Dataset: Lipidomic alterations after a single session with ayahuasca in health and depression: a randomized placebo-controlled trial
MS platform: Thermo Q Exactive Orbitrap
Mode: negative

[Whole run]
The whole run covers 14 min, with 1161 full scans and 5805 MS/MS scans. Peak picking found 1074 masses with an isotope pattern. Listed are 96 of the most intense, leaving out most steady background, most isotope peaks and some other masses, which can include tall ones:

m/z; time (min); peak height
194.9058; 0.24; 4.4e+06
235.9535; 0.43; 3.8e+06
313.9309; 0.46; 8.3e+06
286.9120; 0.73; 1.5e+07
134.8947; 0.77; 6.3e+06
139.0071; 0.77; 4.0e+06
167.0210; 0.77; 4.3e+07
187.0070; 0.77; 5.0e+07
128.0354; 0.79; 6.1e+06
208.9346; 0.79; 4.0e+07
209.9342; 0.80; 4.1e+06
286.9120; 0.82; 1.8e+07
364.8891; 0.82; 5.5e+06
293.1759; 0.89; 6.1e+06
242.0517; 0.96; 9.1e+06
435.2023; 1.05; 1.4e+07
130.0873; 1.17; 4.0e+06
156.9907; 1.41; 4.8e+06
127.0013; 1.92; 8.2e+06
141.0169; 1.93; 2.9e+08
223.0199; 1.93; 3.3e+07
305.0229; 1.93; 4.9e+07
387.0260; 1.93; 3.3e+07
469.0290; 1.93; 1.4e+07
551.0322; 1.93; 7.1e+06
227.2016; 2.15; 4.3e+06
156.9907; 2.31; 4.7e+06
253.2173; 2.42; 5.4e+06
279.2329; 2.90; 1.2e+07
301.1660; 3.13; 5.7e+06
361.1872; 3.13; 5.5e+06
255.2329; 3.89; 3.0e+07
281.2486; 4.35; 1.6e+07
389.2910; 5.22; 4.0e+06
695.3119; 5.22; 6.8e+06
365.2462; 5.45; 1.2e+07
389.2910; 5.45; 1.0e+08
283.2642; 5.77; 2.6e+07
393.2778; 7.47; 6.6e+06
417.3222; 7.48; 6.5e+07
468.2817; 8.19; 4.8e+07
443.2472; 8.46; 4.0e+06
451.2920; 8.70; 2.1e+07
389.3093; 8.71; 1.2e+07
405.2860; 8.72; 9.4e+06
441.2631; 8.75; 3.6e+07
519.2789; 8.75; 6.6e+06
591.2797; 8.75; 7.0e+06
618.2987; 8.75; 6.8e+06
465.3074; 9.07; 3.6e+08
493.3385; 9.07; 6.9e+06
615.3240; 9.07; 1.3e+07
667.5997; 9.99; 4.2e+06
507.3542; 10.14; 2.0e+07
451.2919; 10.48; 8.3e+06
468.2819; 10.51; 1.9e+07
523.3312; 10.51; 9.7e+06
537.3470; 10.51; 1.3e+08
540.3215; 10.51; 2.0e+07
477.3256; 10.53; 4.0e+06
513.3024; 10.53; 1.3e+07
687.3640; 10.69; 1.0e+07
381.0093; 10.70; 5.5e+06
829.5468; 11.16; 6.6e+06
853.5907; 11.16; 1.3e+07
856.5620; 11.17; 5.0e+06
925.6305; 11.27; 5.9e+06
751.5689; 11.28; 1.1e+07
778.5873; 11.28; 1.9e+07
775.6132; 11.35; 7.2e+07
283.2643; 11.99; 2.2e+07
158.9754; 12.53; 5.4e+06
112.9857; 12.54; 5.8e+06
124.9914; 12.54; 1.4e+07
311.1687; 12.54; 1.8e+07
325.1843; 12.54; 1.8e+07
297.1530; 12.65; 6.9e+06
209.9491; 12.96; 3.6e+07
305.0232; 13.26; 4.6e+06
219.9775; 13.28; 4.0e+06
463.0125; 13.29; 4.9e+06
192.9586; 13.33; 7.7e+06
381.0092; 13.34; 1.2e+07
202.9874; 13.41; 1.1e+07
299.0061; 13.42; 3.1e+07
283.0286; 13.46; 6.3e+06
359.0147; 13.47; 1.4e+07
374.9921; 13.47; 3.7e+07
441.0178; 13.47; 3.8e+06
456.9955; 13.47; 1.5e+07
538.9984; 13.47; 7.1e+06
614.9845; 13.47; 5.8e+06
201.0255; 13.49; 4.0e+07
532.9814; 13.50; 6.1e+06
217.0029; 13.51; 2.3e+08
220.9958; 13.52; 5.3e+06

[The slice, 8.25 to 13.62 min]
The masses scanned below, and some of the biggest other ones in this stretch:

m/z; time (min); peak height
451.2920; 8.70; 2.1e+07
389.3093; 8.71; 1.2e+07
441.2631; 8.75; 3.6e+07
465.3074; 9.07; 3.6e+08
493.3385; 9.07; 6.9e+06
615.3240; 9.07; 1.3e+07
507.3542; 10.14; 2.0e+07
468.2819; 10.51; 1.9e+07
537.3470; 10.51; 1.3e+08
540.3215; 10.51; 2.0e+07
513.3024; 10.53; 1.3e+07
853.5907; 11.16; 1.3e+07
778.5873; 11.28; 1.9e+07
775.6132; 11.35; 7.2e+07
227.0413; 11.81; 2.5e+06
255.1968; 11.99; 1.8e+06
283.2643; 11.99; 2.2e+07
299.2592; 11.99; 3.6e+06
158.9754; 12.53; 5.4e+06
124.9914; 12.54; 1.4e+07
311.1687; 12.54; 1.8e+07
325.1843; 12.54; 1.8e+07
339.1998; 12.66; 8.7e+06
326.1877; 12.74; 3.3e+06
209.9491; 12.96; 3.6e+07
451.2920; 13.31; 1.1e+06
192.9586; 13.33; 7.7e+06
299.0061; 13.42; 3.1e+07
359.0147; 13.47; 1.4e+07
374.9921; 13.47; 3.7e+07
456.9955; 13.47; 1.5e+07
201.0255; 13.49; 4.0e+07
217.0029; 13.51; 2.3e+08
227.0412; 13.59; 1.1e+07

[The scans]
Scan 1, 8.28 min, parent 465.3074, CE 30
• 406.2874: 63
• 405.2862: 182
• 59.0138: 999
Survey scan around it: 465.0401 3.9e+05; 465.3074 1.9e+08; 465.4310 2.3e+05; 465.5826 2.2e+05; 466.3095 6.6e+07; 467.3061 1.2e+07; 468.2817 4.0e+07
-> Formula candidates: C23H45O9-, score 0.84; C24H49O4S2-, score 0.09. Mass differences fit C2H4O2 to 405.2862. Small ions: 59.0138 C2H3O2-.

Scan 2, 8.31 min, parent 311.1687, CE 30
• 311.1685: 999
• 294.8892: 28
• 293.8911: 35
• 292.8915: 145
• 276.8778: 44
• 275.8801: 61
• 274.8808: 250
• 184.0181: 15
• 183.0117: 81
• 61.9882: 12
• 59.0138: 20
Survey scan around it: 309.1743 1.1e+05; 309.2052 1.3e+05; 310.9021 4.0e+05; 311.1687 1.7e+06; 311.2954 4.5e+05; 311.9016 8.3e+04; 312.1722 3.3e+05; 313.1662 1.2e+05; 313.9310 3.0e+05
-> Fragment formulas: 183.0117 C8H7O3S-, 59.0138 C2H3O2-. Ion C17H27O3S-, likely [M-H]- of C17H28O3S; structure open.

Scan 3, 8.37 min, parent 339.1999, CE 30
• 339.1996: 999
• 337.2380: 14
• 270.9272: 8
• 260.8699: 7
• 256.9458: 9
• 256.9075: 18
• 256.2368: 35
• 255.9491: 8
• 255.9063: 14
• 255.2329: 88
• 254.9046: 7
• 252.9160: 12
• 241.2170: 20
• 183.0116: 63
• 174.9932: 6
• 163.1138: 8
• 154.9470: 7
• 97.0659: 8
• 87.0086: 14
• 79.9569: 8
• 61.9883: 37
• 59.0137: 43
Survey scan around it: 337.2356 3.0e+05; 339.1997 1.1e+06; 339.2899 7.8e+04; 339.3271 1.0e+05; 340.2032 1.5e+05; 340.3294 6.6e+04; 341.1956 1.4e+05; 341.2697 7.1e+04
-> Fragments: 241.2170 C15H29O2-, 183.0116 C8H7O3S-, 59.0137 C2H3O2-. Tentative composition C19H31O3S-.

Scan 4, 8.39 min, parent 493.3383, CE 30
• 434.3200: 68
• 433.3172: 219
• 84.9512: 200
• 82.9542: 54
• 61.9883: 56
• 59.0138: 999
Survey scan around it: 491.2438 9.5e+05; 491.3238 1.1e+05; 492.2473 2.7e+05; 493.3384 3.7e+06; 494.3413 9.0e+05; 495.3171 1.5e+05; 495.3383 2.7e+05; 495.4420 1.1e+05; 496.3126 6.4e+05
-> Mass differences fit C2H4O2 to 433.3172. Small ions: 59.0138 C2H3O2-.

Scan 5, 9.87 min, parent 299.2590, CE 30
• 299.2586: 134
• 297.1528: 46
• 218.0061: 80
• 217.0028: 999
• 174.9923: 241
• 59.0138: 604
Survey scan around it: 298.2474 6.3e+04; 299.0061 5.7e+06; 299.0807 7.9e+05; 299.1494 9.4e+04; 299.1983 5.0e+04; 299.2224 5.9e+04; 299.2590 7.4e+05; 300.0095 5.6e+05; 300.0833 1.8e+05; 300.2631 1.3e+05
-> Tentative composition C18H35O3-. Some main peaks are unassigned, so the spectrum may be mixed. The spectrum may be mixed.

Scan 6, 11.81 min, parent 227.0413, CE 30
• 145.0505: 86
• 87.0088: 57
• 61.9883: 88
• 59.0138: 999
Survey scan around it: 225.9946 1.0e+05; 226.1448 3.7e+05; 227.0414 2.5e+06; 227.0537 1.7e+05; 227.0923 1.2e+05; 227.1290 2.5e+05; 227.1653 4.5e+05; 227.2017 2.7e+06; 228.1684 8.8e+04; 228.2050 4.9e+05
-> Formula candidates: C6H11O9-, score 0.24; C7H15O4S2-, score 0.20. Small ions: 87.0088 C3H3O3-, 59.0138 C2H3O2-. The spectrum may be mixed.

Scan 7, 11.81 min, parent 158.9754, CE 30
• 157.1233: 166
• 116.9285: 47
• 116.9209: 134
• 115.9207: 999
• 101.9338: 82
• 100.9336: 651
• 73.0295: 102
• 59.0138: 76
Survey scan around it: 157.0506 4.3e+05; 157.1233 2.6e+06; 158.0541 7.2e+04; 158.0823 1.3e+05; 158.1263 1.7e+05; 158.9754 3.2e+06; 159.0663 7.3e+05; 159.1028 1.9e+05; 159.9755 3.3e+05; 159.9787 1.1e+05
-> Reads as inorganic or metal-containing ion. (p = 0.80)

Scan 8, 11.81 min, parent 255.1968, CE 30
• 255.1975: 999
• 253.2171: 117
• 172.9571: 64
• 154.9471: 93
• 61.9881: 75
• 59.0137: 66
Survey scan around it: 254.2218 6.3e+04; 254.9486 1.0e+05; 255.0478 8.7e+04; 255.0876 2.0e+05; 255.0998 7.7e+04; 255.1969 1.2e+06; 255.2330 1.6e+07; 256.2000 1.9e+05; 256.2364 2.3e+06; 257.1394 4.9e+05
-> The ion is C15H27O3-. A better scan would help confirm this. The spectrum may be mixed.

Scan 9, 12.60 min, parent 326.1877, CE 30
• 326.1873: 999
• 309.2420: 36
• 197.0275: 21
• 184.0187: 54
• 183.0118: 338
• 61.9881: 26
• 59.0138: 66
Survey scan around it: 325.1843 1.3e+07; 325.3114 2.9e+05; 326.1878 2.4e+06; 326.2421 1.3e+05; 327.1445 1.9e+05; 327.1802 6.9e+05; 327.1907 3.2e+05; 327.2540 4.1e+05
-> Ion C18H29O3S-, likely [M-H]- of C18H30O3S; structure open. What was isolated is the M+1 isotope of that ion. (p = 0.87)

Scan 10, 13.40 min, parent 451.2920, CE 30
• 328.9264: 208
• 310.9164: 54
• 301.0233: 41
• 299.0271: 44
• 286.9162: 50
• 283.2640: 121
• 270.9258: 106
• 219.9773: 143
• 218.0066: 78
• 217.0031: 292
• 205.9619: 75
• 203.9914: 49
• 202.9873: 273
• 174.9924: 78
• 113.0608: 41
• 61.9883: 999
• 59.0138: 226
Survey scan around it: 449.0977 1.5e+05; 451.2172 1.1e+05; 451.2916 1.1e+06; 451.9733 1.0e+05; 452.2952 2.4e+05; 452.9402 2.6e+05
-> Formula candidates: C23H39N4O5-, score 0.12. Small ions: 59.0138 C2H3O2-.

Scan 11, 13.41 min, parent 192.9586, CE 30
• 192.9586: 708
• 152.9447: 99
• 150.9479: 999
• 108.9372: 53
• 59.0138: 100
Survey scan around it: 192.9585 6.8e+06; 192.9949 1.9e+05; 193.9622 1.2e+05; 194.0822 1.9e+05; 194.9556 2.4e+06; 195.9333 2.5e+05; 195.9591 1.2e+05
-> Reads as inorganic or metal-containing ion. (p = 0.80)

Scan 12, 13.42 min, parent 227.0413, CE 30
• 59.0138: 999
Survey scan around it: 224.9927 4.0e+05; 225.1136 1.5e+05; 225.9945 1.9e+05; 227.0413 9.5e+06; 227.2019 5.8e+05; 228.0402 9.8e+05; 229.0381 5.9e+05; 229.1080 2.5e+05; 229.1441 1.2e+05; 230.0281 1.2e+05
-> Formula candidates: C6H11O9-, score 0.42; C7H15O4S2-, score 0.31. Small ions: 59.0138 C2H3O2-.

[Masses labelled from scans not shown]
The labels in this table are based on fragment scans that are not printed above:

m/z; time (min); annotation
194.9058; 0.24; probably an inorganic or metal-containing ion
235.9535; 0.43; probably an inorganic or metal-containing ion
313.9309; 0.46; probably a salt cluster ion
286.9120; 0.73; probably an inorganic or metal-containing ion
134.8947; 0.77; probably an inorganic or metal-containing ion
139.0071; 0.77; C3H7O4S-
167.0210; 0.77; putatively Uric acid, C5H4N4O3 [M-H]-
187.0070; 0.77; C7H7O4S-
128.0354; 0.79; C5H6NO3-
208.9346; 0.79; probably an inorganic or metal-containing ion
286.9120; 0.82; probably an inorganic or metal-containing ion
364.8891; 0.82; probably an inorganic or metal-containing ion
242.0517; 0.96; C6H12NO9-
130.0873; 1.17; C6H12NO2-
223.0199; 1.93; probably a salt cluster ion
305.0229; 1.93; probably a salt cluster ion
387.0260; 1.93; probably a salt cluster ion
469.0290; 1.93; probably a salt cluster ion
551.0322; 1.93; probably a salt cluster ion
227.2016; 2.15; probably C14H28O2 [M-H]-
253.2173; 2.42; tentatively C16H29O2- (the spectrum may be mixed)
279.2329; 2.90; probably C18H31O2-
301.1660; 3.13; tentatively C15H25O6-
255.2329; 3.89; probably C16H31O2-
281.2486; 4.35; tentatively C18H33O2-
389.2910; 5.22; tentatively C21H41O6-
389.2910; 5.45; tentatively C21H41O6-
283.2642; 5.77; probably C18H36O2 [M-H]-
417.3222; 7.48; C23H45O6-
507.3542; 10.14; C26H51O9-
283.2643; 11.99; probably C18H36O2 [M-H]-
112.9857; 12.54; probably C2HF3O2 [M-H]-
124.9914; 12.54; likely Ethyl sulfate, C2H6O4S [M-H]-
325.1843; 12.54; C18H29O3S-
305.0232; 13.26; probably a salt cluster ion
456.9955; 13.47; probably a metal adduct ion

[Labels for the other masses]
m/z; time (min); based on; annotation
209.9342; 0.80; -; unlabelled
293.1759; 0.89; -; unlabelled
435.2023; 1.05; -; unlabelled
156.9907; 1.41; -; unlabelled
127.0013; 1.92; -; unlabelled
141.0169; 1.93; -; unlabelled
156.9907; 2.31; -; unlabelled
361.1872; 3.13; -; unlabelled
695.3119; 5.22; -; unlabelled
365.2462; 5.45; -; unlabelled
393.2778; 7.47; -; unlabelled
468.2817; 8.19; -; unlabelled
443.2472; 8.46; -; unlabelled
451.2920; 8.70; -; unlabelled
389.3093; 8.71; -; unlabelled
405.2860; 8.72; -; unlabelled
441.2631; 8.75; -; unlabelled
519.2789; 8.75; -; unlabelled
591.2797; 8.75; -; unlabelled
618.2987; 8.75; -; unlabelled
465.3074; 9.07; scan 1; unlabelled
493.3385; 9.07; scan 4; unlabelled
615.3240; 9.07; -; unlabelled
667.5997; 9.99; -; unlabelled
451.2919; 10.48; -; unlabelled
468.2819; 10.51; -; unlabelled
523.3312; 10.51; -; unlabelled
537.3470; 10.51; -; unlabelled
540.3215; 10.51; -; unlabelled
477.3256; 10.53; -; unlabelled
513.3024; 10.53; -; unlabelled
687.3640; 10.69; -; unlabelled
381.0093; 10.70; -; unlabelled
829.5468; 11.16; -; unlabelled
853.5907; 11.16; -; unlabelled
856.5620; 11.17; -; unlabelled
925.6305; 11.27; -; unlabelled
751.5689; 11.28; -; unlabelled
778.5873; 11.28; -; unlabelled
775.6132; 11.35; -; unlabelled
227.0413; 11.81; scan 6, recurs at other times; unlabelled (perhaps background, or a peak's tail)
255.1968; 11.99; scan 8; probably C15H27O3- (the spectrum may be mixed)
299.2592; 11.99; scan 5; tentatively C18H35O3- (the spectrum may be mixed)
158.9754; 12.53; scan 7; probably an inorganic or metal-containing ion
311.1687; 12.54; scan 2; probably C17H28O3S [M-H]-
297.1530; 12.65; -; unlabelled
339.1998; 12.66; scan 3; tentatively C19H31O3S-
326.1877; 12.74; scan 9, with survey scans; probably an isotope peak of 325.1843
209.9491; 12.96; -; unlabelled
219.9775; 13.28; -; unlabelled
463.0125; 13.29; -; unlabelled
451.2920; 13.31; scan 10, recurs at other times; unlabelled (perhaps background, or a peak's tail)
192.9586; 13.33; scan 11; probably an inorganic or metal-containing ion
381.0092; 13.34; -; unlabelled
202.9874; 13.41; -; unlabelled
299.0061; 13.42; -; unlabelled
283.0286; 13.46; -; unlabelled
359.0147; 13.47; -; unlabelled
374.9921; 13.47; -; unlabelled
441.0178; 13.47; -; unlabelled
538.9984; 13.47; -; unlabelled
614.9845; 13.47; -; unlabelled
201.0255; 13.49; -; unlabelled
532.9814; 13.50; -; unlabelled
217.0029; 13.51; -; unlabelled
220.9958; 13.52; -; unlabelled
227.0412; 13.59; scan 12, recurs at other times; unlabelled (perhaps background, or a peak's tail)